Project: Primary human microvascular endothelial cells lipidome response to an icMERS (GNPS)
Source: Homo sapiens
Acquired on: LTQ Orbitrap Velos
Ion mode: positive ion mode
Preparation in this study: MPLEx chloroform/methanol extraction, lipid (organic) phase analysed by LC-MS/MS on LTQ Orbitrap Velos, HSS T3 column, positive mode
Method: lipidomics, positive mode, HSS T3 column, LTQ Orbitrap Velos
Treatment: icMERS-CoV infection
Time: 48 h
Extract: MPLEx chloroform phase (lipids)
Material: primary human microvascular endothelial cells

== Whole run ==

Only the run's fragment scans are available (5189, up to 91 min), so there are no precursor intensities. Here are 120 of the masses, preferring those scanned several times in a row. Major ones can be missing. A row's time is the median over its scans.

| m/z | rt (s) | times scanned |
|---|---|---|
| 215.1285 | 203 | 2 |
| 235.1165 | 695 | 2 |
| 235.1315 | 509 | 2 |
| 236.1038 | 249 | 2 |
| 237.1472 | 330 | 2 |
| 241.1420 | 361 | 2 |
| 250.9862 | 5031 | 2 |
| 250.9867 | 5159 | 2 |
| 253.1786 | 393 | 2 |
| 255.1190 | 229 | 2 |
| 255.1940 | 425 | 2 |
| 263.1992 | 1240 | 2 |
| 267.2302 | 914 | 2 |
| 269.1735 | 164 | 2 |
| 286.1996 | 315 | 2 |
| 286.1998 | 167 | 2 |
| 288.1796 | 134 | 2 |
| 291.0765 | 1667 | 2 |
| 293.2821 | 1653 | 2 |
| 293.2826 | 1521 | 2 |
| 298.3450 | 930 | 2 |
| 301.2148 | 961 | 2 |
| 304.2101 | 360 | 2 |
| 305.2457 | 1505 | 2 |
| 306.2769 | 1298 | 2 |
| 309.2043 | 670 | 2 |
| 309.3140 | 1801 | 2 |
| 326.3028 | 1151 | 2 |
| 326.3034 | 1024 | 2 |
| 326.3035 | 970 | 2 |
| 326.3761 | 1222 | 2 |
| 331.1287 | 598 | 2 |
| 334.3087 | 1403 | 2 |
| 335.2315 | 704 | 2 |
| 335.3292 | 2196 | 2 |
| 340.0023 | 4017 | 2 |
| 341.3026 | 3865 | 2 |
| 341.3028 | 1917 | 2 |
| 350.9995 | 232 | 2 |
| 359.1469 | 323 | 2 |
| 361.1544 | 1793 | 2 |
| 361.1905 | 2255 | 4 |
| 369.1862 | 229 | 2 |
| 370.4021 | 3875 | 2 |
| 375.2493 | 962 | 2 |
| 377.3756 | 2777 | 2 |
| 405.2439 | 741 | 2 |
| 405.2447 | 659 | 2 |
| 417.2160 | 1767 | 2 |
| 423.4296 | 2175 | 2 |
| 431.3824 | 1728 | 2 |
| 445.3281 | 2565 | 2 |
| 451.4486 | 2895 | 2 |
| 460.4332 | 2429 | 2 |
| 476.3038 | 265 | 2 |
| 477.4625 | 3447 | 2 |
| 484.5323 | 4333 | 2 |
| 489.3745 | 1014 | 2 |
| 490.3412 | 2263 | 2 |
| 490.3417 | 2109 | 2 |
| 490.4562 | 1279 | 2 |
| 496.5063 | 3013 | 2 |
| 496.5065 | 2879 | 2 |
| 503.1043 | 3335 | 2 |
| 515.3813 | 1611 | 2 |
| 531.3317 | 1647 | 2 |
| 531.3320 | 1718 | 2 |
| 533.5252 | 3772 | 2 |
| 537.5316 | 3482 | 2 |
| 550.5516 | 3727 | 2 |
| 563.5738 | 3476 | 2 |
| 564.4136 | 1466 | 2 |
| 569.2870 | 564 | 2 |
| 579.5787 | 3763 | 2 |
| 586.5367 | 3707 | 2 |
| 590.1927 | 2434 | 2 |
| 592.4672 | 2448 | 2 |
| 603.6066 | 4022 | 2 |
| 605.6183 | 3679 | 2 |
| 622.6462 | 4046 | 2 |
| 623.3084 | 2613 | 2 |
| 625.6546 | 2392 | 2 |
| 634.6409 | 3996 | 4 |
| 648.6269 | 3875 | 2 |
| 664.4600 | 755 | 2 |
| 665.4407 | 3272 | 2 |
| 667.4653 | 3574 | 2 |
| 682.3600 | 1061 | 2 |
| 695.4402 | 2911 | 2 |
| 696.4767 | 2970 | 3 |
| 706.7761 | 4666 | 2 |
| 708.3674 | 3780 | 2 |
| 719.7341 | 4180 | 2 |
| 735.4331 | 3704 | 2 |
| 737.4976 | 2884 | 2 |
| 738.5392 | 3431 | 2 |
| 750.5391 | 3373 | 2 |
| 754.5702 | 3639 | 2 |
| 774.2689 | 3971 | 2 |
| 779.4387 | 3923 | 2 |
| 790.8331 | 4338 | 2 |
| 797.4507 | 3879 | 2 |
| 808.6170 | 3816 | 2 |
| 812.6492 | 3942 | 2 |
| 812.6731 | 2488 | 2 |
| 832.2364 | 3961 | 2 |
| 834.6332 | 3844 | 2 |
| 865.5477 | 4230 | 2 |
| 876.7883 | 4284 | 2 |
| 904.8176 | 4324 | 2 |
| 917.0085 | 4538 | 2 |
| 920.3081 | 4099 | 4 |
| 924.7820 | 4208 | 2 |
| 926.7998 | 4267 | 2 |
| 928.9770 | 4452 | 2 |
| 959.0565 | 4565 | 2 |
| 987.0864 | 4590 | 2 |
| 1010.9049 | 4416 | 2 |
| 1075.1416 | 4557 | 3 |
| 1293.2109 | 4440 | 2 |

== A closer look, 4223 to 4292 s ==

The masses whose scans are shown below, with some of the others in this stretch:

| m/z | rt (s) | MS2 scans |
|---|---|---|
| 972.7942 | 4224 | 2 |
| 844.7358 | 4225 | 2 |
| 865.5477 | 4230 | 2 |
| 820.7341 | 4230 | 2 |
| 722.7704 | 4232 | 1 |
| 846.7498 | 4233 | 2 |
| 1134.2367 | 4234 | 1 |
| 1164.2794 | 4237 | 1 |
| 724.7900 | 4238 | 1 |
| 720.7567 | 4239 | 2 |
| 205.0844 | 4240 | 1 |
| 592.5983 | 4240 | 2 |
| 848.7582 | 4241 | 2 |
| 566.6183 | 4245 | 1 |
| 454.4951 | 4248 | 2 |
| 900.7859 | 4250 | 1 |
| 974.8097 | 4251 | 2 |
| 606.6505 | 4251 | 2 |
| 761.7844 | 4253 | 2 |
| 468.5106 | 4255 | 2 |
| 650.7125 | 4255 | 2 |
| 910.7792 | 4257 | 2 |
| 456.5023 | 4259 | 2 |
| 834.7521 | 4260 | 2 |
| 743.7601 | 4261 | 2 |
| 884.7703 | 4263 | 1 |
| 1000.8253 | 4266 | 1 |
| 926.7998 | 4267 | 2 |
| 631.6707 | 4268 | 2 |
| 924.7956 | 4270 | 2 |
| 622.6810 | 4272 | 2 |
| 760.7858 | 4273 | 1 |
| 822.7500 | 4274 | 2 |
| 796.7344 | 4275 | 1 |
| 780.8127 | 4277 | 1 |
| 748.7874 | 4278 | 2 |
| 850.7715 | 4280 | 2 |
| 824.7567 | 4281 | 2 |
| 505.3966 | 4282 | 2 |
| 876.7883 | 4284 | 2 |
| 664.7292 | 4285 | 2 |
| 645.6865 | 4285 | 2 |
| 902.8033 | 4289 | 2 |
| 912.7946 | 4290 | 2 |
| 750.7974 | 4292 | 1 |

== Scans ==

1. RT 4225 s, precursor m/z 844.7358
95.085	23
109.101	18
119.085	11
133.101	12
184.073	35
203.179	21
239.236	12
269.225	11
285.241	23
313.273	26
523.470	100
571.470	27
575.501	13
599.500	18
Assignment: triacylglycerol; TG 50:4; C53H94O6; [M+NH4]+.
Peaks:
- 599.500: C39H67O4+
- 575.501: C37H67O4+
- 571.470: C37H63O4+
- 523.470: C33H63O4+
- 313.273: C19H37O3+
- 285.241: C17H33O3+
- 269.225: C20H29+
- 239.236: C16H31O+
- 203.179: C15H23+
- 133.101: C10H13+
- 119.085: C9H11+
- 109.101: C8H13+
- 95.085: C7H11+

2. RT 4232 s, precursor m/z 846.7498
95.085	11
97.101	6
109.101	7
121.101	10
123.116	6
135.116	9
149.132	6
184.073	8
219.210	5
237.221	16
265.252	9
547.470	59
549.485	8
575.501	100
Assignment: Lipid: TG 50:3 (C53H96O6, [M+NH4]+). Only the total of carbons and double bonds is known.
Peaks:
- 575.501: C37H67O4+
- 549.485: C35H65O4+
- 547.470: C35H63O4+
- 265.252: C18H33O+
- 237.221: C16H29O+
- 219.210: C16H27+
- 149.132: C11H17+
- 135.116: C10H15+
- 123.116: C9H15+
- 121.101: C9H13+
- 109.101: C8H13+
- 97.101: C7H13+
- 95.085: C7H11+

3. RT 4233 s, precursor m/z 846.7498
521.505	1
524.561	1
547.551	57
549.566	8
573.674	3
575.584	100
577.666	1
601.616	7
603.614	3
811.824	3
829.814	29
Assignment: Tentative composition C53H100NO6+. This scan alone may not settle the call.

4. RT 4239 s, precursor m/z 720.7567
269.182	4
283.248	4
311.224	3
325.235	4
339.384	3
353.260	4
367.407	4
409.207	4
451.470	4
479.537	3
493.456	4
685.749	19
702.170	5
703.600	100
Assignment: Tentative composition C48H98NO2+. This scan alone may not settle the call. Some main peaks are unassigned, so the spectrum may be mixed.

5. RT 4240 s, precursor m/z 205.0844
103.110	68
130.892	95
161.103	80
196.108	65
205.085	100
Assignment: Tentative composition C12H13O3+. This scan alone may not settle the call.

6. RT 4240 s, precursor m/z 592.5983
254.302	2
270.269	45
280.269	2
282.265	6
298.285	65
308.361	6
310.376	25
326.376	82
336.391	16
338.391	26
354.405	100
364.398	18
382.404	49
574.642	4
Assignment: Tentative composition C39H78NO2+. This scan alone may not settle the call.

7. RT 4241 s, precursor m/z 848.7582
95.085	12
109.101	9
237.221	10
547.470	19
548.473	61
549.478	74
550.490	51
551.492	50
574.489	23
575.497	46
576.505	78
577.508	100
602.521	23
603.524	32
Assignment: The ion is C53H100NO6+. What was isolated is the M+2 isotope of that ion.

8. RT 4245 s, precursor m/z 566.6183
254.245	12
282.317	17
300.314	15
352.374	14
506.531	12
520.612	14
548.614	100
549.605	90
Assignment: Likely inorganic or metal-containing ion. (p = 0.65)

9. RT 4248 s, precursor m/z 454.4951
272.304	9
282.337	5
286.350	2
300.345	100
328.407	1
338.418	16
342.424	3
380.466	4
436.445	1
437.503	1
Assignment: Tentative composition C30H64NO+. This scan alone may not settle the call. Some main peaks are unassigned, so the spectrum may be mixed.

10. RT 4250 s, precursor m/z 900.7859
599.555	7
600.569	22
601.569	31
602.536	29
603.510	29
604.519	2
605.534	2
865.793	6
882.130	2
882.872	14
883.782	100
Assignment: Tentative composition C57H104NO6+. What was isolated is the M+2 isotope of that ion.

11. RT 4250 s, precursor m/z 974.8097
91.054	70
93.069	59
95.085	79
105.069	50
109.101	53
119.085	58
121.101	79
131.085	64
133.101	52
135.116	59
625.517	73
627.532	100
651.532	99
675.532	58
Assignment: triacylglycerol; TG 60:9; C63H104O6; [M+NH4]+. Sum composition; the individual chains are not resolved.
Peaks:
- 675.532: C45H71O4+
- 651.532: C43H71O4+
- 627.532: C41H71O4+
- 625.517: C41H69O4+
- 135.116: C10H15+
- 133.101: C10H13+
- 131.085: C10H11+
- 121.101: C9H13+
- 119.085: C9H11+
- 109.101: C8H13+
- 105.069: C8H9+
- 95.085: C7H11+
- 93.069: C7H9+
- 91.054: C7H7+

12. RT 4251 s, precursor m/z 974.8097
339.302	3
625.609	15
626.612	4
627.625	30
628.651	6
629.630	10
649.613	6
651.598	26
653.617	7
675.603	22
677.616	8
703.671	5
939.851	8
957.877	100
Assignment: Tentative composition C63H108NO6+. Some main peaks are unassigned, so the spectrum may be mixed.

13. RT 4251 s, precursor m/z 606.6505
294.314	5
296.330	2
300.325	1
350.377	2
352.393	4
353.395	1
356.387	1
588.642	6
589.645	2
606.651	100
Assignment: Tentative composition C41H84NO+. (p = 0.61).
Candidates for C41H83NO [M+H]+, with the chance of each:
- 0.19 CCCCCCCCC=CCCCCCCCC[N+](C)([O-])CCCCCCCCCCCCCCCCCCCCCC (in silico)
- 0.81 not listed
Peaks:
- 606.651: C41H84NO+ precursor
- 588.642: C41H82N+ (loss of H2O)
- 356.387: C23H50NO+
- 352.393: C24H50N+
- 350.377: C24H48N+
- 300.325: C19H42NO+
- 296.330: C20H42N+
- 294.314: C20H40N+

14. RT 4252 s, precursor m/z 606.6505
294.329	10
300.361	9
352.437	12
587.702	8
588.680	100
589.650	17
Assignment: Likely inorganic or metal-containing ion. (p = 0.65)

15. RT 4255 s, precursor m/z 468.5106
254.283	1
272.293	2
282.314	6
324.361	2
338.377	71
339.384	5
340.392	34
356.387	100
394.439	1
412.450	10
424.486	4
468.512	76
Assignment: Ion C31H66NO+, likely [M]+ of C31H66NO; structure open. (p = 0.85).
Peaks:
- 468.512: C31H66NO+ precursor
- 424.486: C29H62N+ (loss of C2H4O)
- 412.450: C27H58NO+ (loss of C4H8)
- 356.387: C23H50NO+
- 340.392: C23H50N+
- 338.377: C23H48N+
- 282.314: C19H40N+

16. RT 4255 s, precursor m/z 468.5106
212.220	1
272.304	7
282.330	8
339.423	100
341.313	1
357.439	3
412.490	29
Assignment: The ion is C31H66NO+. This scan alone may not settle the call.

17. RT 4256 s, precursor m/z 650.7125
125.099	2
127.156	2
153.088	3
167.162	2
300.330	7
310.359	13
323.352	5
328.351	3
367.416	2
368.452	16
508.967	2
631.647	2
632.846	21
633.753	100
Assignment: Tentative composition C44H92NO+. This scan alone may not settle the call.

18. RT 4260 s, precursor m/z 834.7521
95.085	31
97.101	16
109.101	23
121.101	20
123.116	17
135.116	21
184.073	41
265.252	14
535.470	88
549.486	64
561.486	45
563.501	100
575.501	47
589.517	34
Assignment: [M+NH4]+ of TG 49:2, C52H96O6 (rule-based lipid annotation).
Peaks:
- 589.517: C38H69O4+
- 575.501: C37H67O4+
- 563.501: C36H67O4+
- 561.486: C36H65O4+
- 549.486: C35H65O4+
- 535.470: C34H63O4+
- 265.252: C18H33O+
- 135.116: C10H15+
- 123.116: C9H15+
- 121.101: C9H13+
- 109.101: C8H13+
- 97.101: C7H13+
- 95.085: C7H11+

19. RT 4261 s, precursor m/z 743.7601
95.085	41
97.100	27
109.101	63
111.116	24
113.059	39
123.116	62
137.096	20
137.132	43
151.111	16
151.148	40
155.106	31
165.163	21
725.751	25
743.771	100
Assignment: Formula only (level 4): C51H98O2, [M+H]+.
Peaks:
- 725.751: C51H97O+ (loss of H2O)
- 165.163: C12H21+
- 155.106: C9H15O2+
- 151.148: C11H19+
- 151.111: C10H15O+
- 137.132: C10H17+
- 137.096: C9H13O+
- 123.116: C9H15+
- 113.059: C6H9O2+
- 111.116: C8H15+
- 109.101: C8H13+
- 97.100: C7H13+
- 95.085: C7H11+

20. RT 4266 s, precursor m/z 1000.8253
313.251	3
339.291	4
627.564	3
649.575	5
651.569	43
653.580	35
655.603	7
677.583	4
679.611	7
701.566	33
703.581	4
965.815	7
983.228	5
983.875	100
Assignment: The ion is C65H110NO6+.

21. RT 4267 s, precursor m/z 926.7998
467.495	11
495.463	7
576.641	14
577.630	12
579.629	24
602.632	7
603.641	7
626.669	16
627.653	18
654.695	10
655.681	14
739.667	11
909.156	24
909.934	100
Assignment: Tentative composition C59H106NO6+. What was isolated is the M+2 isotope of that ion.

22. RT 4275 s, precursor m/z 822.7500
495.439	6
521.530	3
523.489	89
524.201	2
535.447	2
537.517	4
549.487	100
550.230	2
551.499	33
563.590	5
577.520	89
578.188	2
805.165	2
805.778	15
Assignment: Lipid: TG 48:1 (C51H96O6, [M+NH4]+). Only the total of carbons and double bonds is known.
Peaks:
- 551.499: C35H67O4+
- 549.487: C35H65O4+
- 495.439: C31H59O4+

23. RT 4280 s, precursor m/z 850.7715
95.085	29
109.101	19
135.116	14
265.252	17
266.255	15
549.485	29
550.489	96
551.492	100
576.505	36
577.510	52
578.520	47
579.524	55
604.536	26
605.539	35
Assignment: Tentative composition C53H102NO6+. What was isolated is the M+2 isotope of that ion.

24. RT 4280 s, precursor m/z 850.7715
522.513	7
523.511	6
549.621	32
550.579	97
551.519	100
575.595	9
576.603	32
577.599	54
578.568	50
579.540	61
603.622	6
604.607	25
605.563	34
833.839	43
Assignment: Tentative composition C53H102NO6+. What was isolated is the M+2 isotope of that ion.

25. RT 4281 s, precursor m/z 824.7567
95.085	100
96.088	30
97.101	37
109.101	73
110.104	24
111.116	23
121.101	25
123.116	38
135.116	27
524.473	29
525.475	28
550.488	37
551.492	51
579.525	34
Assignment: The ion is C51H100NO6+. (p = 0.91) Likely class: Glycerolipids. What was isolated is the M+2 isotope of that ion.

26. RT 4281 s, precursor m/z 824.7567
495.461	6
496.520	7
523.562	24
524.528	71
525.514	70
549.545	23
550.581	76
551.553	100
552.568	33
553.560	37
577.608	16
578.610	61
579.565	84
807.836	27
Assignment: Tentative composition C51H100NO6+. What was isolated is the M+2 isotope of that ion.

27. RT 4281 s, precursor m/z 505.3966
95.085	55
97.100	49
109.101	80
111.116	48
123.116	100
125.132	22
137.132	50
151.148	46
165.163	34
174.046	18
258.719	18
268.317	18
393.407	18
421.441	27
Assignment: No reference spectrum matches. Formula: undetermined. Fragments with one fitting formula: 165.163 C12H21+, 151.148 C11H19+, 137.132 C10H17+, 125.132 C9H17+, 123.116 C9H15+, 111.116 C8H15+, 109.101 C8H13+, 97.100 C7H13+, 95.085 C7H11+.

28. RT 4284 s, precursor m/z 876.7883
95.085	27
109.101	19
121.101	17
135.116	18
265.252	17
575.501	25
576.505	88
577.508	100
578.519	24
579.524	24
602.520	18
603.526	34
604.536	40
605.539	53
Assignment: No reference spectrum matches. Formula: undetermined. Fragments with one fitting formula: 135.116 C10H15+, 121.101 C9H13+, 109.101 C8H13+, 95.085 C7H11+.

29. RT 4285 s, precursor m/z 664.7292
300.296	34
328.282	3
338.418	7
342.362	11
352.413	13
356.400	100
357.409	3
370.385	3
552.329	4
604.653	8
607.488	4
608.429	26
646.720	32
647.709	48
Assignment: Likely inorganic or metal-containing ion. This scan alone may not settle the call. (p = 0.77)

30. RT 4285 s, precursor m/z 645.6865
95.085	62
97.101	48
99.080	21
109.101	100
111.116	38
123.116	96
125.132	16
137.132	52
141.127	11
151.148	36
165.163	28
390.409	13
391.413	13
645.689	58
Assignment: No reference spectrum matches. Formula candidates: C45H89O+ 0.73. If right, neutral C45H88O, [M+H]+. Assuming C45H89O+: assigned ions: 165.163 C12H21+, 151.148 C11H19+, 141.127 C9H17O+, 137.132 C10H17+, 125.132 C9H17+, 123.116 C9H15+, 111.116 C8H15+, 109.101 C8H13+, 99.080 C6H11O+, 97.101 C7H13+, 95.085 C7H11+.

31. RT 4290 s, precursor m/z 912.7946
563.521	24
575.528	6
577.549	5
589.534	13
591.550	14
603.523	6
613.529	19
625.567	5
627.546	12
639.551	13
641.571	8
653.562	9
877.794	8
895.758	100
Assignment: Tentative composition C58H106NO6+.

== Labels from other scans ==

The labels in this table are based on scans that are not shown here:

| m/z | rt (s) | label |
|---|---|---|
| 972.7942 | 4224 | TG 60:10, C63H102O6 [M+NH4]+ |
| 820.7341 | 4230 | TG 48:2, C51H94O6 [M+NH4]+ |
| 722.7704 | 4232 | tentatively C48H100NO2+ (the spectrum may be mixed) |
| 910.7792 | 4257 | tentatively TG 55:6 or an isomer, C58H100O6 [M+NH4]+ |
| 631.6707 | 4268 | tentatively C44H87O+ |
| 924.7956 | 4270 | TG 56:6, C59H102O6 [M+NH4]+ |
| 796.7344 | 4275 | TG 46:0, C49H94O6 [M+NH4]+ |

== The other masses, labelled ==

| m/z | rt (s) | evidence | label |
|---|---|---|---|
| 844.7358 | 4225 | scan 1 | TG 50:4, C53H94O6 [M+NH4]+ |
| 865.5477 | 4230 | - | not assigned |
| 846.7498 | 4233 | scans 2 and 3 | TG 50:3, C53H96O6 [M+NH4]+ |
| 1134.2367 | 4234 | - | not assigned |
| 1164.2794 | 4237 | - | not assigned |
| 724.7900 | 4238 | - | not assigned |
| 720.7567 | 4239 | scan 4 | tentatively C48H98NO2+ (the spectrum may be mixed) |
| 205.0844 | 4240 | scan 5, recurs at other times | tentatively C12H13O3+ (perhaps background, or a peak's tail) |
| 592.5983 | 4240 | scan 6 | tentatively C39H78NO2+ |
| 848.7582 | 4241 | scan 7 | perhaps an isotope peak of C53H100NO6+ |
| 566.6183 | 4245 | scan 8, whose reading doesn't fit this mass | not assigned |
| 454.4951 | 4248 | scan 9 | tentatively C30H64NO+ (the spectrum may be mixed) |
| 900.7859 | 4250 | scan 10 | perhaps an isotope peak of C57H104NO6+ |
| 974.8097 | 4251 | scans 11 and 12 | TG 60:9, C63H104O6 [M+NH4]+ |
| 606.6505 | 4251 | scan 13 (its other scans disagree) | tentatively C41H84NO+ |
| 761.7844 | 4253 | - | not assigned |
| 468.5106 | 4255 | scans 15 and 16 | probably C31H66NO [M]+ |
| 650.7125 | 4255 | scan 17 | tentatively C44H92NO+ |
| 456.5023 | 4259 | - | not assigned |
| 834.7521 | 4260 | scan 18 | TG 49:2, C52H96O6 [M+NH4]+ |
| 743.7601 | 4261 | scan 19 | probably C51H98O2 [M+H]+ |
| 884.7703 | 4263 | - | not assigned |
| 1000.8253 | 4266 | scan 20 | probably C65H110NO6+ |
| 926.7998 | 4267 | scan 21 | perhaps an isotope peak of C59H106NO6+ |
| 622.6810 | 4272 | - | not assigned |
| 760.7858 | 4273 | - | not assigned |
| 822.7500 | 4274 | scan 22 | TG 48:1, C51H96O6 [M+NH4]+ |
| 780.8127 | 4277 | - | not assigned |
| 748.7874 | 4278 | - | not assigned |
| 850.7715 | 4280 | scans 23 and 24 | perhaps an isotope peak of C53H102NO6+ |
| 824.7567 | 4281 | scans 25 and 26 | perhaps an isotope peak of C51H100NO6+ |
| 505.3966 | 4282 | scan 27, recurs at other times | not assigned (perhaps background, or a peak's tail) |
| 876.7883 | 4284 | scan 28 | not assigned |
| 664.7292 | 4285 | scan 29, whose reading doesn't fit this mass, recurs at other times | not assigned (perhaps background, or a peak's tail) |
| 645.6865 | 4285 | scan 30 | not assigned |
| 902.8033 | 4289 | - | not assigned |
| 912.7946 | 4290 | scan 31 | tentatively C58H106NO6+ |
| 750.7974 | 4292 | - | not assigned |